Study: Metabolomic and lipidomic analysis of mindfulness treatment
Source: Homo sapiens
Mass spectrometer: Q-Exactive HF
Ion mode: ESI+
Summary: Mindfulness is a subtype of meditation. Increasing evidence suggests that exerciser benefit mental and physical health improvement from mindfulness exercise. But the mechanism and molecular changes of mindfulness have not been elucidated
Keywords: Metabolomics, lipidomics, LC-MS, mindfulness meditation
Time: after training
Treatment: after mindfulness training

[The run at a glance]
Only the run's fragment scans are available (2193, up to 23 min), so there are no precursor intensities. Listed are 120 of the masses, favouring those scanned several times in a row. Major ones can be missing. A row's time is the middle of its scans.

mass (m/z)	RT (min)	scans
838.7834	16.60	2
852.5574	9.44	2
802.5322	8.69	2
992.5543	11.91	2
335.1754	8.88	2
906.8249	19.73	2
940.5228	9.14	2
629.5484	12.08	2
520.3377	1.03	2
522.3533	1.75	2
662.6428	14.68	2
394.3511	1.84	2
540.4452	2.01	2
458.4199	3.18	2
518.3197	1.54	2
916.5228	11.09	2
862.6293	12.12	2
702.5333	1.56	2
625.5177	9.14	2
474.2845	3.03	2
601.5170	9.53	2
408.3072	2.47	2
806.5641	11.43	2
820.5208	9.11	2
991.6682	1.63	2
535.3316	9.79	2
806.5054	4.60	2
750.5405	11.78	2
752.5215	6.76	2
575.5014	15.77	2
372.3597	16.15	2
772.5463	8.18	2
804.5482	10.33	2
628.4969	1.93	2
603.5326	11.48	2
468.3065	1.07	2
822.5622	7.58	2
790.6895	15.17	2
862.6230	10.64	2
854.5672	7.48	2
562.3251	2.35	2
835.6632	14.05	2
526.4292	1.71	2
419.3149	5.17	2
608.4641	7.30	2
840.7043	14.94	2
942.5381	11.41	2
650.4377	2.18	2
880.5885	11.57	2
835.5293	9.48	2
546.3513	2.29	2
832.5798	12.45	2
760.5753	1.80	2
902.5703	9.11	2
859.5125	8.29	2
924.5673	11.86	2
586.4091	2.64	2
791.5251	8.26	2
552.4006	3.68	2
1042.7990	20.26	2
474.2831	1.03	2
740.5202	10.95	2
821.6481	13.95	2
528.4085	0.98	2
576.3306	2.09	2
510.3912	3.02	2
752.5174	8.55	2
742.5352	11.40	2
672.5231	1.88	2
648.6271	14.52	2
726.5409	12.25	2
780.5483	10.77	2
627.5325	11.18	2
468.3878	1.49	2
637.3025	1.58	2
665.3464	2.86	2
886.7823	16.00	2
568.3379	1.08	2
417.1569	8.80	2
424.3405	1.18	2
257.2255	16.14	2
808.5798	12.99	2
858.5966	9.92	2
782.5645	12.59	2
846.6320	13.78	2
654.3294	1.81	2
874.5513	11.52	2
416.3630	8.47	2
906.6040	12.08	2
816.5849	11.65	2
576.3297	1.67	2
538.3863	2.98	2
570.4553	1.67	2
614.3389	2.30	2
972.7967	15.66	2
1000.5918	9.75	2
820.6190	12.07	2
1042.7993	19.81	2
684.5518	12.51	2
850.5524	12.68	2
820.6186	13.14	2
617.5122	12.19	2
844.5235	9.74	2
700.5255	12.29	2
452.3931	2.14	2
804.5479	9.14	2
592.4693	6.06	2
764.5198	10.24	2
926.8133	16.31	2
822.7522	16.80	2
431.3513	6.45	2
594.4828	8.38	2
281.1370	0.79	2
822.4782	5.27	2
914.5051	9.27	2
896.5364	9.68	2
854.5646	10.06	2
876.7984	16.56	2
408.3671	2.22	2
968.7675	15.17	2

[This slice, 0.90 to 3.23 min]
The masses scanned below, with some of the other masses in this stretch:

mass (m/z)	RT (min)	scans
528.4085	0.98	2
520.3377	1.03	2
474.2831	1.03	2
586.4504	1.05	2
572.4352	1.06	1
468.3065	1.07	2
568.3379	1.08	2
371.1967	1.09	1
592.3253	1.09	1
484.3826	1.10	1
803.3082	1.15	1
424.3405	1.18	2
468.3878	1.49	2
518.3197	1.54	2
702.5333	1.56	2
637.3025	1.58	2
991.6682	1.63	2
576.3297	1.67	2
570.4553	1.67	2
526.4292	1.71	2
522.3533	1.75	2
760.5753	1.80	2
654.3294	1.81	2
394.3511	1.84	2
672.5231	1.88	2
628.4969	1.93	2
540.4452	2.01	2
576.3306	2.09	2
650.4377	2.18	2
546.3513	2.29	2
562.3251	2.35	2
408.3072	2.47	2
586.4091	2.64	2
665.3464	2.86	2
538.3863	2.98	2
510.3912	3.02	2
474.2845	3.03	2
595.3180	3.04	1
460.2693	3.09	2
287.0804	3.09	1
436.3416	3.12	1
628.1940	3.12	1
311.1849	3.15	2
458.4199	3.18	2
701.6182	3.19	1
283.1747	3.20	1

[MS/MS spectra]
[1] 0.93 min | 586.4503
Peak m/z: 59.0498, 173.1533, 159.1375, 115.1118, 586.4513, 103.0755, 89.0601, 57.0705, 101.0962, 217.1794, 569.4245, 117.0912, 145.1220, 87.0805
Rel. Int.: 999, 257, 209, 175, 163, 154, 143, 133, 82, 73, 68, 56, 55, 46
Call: Likely formula C29H60O10 ([M+NH4]+, ion C29H64NO10+). Confidence 0.89. Class: Organooxygen compounds.
Peak formulas, by exact mass: m/z 57.0705 C4H9+; m/z 59.0498 C3H7O+; m/z 87.0805 C5H11O+; m/z 89.0601 C4H9O2+; m/z 101.0962 C6H13O+; m/z 103.0755 C5H11O2+; m/z 115.1118 C7H15O+; m/z 117.0912 C6H13O2+; m/z 145.1220 C8H17O2+; m/z 159.1375 C9H19O2+; m/z 173.1533 C10H21O2+; m/z 217.1794 C12H25O3+; m/z 569.4245 C29H61O10+ (NH3 lost); m/z 586.4513 C29H64NO10+ precursor

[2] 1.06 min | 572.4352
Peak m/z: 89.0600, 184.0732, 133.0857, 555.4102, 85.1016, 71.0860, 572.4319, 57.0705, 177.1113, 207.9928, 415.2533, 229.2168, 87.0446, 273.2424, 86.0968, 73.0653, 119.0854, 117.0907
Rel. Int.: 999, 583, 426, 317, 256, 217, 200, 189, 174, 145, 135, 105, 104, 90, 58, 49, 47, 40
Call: Neutral losses: NH3 to 555.4102. By mass alone: 89.0600 C4H9O2+, 87.0446 C4H7O2+, 86.0968 C5H12N+, 85.1016 C6H13+, 71.0860 C5H11+, 57.0705 C4H9+.

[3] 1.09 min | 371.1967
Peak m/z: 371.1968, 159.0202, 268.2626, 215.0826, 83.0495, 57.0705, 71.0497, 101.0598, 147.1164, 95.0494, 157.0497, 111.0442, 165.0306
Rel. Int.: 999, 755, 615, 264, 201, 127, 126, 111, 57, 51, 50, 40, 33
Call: Tentative composition C21H27N2O4+. This scan alone may not settle the call.

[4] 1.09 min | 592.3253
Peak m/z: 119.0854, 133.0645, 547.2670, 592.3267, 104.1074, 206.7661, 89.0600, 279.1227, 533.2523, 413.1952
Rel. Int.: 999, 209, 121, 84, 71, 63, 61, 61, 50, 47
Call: Tentative formulas, best first: C35H46NO7+ 0.62. Assuming C35H46NO7+: assigned ions: 533.2523 C32H37O7+, 413.1952 C24H29O6+, 279.1227 C15H19O5+, 133.0645 C9H9O+, 119.0854 C9H11+, 104.1074 C5H14NO+.

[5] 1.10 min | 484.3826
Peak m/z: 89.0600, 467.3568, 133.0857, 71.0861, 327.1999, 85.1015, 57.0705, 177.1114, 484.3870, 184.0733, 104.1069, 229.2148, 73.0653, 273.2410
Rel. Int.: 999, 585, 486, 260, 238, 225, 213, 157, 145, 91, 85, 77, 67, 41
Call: [M+NH4]+ of C24H50O8; a weak lead is CCCCCCCCCCOCCOCCOCCOCCOCCOCCOCCO or something close to it. Confidence 0.66. Class: Organooxygen compounds.
Peak formulas, by exact mass: m/z 57.0705 C4H9+; m/z 71.0861 C5H11+; m/z 73.0653 C4H9O+; m/z 85.1015 C6H13+; m/z 89.0600 C4H9O2+; m/z 133.0857 C6H13O3+; m/z 177.1114 C8H17O4+; m/z 467.3568 C24H51O8+ (NH3 lost); m/z 484.3870 C24H54NO8+ precursor

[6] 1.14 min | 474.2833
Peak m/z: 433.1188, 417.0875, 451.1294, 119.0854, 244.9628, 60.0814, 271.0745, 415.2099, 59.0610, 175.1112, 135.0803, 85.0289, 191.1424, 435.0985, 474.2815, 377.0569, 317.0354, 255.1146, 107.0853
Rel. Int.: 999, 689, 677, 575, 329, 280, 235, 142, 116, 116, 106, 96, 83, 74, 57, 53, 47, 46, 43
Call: By mass alone: 135.0803 C9H11O+, 119.0854 C9H11+, 85.0289 C4H5O2+, 60.0814 C3H10N+, 59.0610 C2H7N2+.

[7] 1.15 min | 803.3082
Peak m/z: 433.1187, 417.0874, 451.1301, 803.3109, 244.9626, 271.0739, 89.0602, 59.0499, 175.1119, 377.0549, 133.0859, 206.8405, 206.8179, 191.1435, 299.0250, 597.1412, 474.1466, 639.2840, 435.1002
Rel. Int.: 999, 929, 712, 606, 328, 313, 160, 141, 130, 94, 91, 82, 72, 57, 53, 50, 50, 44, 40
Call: By mass alone: 133.0859 C6H13O3+, 89.0602 C4H9O2+, 59.0499 C3H7O+.

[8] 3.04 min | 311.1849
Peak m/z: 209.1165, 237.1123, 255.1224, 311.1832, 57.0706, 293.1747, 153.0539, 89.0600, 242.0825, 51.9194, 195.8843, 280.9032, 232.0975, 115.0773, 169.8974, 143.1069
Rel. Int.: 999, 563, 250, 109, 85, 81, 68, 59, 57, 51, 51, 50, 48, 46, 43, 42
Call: Likely formula C17H26O5 ([M+H]+, ion C17H27O5+). Confidence 0.81.
Peak formulas, by exact mass: m/z 57.0706 C4H9+; m/z 143.1069 C8H15O2+ (C9H12O3 lost); m/z 153.0539 C8H9O3+ (C9H18O2 lost); m/z 209.1165 C12H17O3+ (C5H10O2 lost); m/z 237.1123 C13H17O4+ (C4H10O lost); m/z 255.1224 C13H19O5+ (C4H8 lost); m/z 293.1747 C17H25O4+ (H2O lost); m/z 311.1832 C17H27O5+ precursor

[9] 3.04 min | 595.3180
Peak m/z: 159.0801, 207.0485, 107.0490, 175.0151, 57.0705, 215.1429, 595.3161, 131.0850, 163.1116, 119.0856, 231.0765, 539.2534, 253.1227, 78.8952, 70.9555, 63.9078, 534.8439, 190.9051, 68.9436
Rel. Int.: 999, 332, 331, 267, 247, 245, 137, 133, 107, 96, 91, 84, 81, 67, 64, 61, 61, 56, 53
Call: By mass alone: 131.0850 C10H11+, 119.0856 C9H11+, 107.0490 C7H7O+, 57.0705 C4H9+. Tentative formulas, best first: C26H53NaO11P+ 0.35.

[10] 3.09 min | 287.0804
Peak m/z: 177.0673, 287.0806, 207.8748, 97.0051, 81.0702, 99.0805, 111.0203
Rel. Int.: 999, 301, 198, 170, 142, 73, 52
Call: [M+H]+ of C9H20O6P2; a weak lead is CCC1(COP(C)(=O)OC)COP(C)(=O)OC1 or something close to it. Confidence 0.53. Class: Organooxygen compounds.
Peak formulas, by exact mass: m/z 81.0702 C6H9+; m/z 97.0051 CH6O3P+ (C8H15O3P lost); m/z 99.0805 C6H11O+ (C3H10O5P2 lost); m/z 111.0203 C2H8O3P+ (C7H13O3P lost); m/z 177.0673 C7H14O3P+ (C2H7O3P lost); m/z 287.0806 C9H21O6P2+ precursor
Ranked candidates for C9H20O6P2 [M+H]+: CCC1(COP(C)(=O)OC)COP(C)(=O)OC1, p=0.48; not listed, p=0.52

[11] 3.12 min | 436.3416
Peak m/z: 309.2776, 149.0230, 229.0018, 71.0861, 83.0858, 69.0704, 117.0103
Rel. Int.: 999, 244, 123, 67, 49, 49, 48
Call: Tentative composition C26H46NO4+.

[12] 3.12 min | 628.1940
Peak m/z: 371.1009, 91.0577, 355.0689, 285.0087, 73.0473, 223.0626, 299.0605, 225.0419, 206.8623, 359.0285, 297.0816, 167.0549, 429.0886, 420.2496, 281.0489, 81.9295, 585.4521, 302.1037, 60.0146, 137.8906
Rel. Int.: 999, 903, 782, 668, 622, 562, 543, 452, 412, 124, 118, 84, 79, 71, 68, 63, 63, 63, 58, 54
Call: Likely siloxane background ion. Confidence 0.95.

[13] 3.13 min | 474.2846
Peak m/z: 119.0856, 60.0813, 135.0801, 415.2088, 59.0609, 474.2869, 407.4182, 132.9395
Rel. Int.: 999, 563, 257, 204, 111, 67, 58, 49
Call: By mass alone: 119.0856 C9H11+, 60.0813 C3H10N+, 59.0609 C2H7N2+. Tentative formulas, best first: C28H36N5O2+ 0.14.

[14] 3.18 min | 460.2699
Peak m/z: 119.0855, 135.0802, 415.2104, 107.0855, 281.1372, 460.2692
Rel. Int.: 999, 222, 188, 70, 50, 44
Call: By mass alone: 119.0855 C9H11+, 107.0855 C8H11+. Tentative formulas, best first: C26H38NO6+ 0.29. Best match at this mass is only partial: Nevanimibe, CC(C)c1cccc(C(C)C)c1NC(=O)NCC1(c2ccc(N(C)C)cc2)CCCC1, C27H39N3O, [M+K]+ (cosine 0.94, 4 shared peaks).

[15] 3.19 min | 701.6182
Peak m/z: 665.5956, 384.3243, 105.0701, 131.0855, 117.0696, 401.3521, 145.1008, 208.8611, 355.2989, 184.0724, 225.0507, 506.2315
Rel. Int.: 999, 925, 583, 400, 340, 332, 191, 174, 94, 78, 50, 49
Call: Tentative composition C44H81N2O4+. Confidence 0.57.
Peak formulas, by exact mass: m/z 105.0701 C8H9+; m/z 117.0696 C9H9+; m/z 131.0855 C10H11+; m/z 145.1008 C11H13+; m/z 355.2989 C25H39O+; m/z 401.3521 C26H45N2O+
Ranked candidates for C44H80N2O4 [M+H]+: CCCCCCC(O)CCCCCCCCCCC(=O)NCc1cccc(CNC(=O)CCCCCCCCCCC(O)CCCCCC)c1, p=0.31; not listed, p=0.69

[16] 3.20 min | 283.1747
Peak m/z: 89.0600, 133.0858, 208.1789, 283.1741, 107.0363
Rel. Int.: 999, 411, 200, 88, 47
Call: Likely Hexaethylene glycol, OCCOCCOCCOCCOCCOCCO (C12H26O7, [M+H]+). Confidence 0.88. Class: Organooxygen compounds.
Peak formulas, by exact mass: m/z 89.0600 C4H9O2+ from *CCOCCO; m/z 133.0858 C6H13O3+ from *CCOCCOCCO; m/z 283.1741 C12H27O7+ precursor
Ranked candidates for C12H26O7 [M+H]+: Hexaethylene glycol, OCCOCCOCCOCCOCCOCCO, p=0.88; not listed, p=0.12

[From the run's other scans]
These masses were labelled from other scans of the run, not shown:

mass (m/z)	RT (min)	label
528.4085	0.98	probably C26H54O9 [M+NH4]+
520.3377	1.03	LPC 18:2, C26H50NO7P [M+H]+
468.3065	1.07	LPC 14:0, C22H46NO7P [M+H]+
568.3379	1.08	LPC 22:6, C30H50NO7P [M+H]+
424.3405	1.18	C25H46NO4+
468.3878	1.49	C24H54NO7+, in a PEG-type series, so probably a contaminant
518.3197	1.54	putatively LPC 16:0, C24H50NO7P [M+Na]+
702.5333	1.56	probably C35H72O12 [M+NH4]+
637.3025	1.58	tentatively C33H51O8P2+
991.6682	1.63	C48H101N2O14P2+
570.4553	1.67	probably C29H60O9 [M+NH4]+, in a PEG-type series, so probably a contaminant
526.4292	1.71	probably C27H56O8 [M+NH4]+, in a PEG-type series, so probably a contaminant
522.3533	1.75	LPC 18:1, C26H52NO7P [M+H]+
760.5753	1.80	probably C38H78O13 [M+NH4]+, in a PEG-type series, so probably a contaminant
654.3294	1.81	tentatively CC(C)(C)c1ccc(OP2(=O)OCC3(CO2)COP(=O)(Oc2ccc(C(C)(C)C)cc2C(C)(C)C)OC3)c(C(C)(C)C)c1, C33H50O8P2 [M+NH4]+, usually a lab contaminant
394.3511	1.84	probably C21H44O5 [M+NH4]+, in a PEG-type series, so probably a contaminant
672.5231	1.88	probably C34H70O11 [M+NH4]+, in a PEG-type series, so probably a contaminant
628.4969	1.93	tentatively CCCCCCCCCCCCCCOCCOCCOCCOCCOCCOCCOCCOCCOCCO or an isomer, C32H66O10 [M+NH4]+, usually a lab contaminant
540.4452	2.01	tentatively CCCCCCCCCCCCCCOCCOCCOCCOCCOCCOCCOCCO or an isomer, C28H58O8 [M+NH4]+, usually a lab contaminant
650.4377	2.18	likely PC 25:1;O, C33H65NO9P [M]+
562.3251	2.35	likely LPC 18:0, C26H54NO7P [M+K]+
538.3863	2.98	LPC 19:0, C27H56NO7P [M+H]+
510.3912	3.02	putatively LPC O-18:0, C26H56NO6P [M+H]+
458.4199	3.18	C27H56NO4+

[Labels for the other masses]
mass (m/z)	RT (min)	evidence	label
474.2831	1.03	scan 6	unlabelled
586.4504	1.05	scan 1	probably C29H60O10 [M+NH4]+
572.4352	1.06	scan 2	unlabelled
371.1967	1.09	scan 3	tentatively C21H27N2O4+
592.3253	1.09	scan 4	unlabelled
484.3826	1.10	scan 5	tentatively CCCCCCCCCCOCCOCCOCCOCCOCCOCCOCCO or an isomer, C24H50O8 [M+NH4]+, usually a lab contaminant
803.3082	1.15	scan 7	unlabelled
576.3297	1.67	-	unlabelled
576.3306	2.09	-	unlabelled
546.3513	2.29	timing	probably [M+Na]+ of the molecule that gives 562.3251 (likely LPC 18:0)
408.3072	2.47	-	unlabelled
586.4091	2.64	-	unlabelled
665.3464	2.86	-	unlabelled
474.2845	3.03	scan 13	unlabelled
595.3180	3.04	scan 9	unlabelled
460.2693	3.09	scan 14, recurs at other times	unlabelled (perhaps background, or a peak's tail)
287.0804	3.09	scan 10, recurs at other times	tentatively CCC1(COP(C)(=O)OC)COP(C)(=O)OC1 or an isomer, C9H20O6P2 [M+H]+, usually a lab contaminant (perhaps background, or a peak's tail)
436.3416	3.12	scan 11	tentatively C26H46NO4+
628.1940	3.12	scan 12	probably a siloxane background ion
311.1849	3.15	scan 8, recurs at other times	probably C17H26O5 [M+H]+ (perhaps background, or a peak's tail)
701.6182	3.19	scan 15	tentatively C44H81N2O4+
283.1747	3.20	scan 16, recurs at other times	likely Hexaethylene glycol, C12H26O7 [M+H]+, usually a lab contaminant (perhaps background, or a peak's tail)

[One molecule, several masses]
- At 2.35 min, 2 masses probably come from one molecule, likely LPC 18:0 (C26H54NO7P): 562.3251 [M+K]+ and 546.3513 [M+Na]+.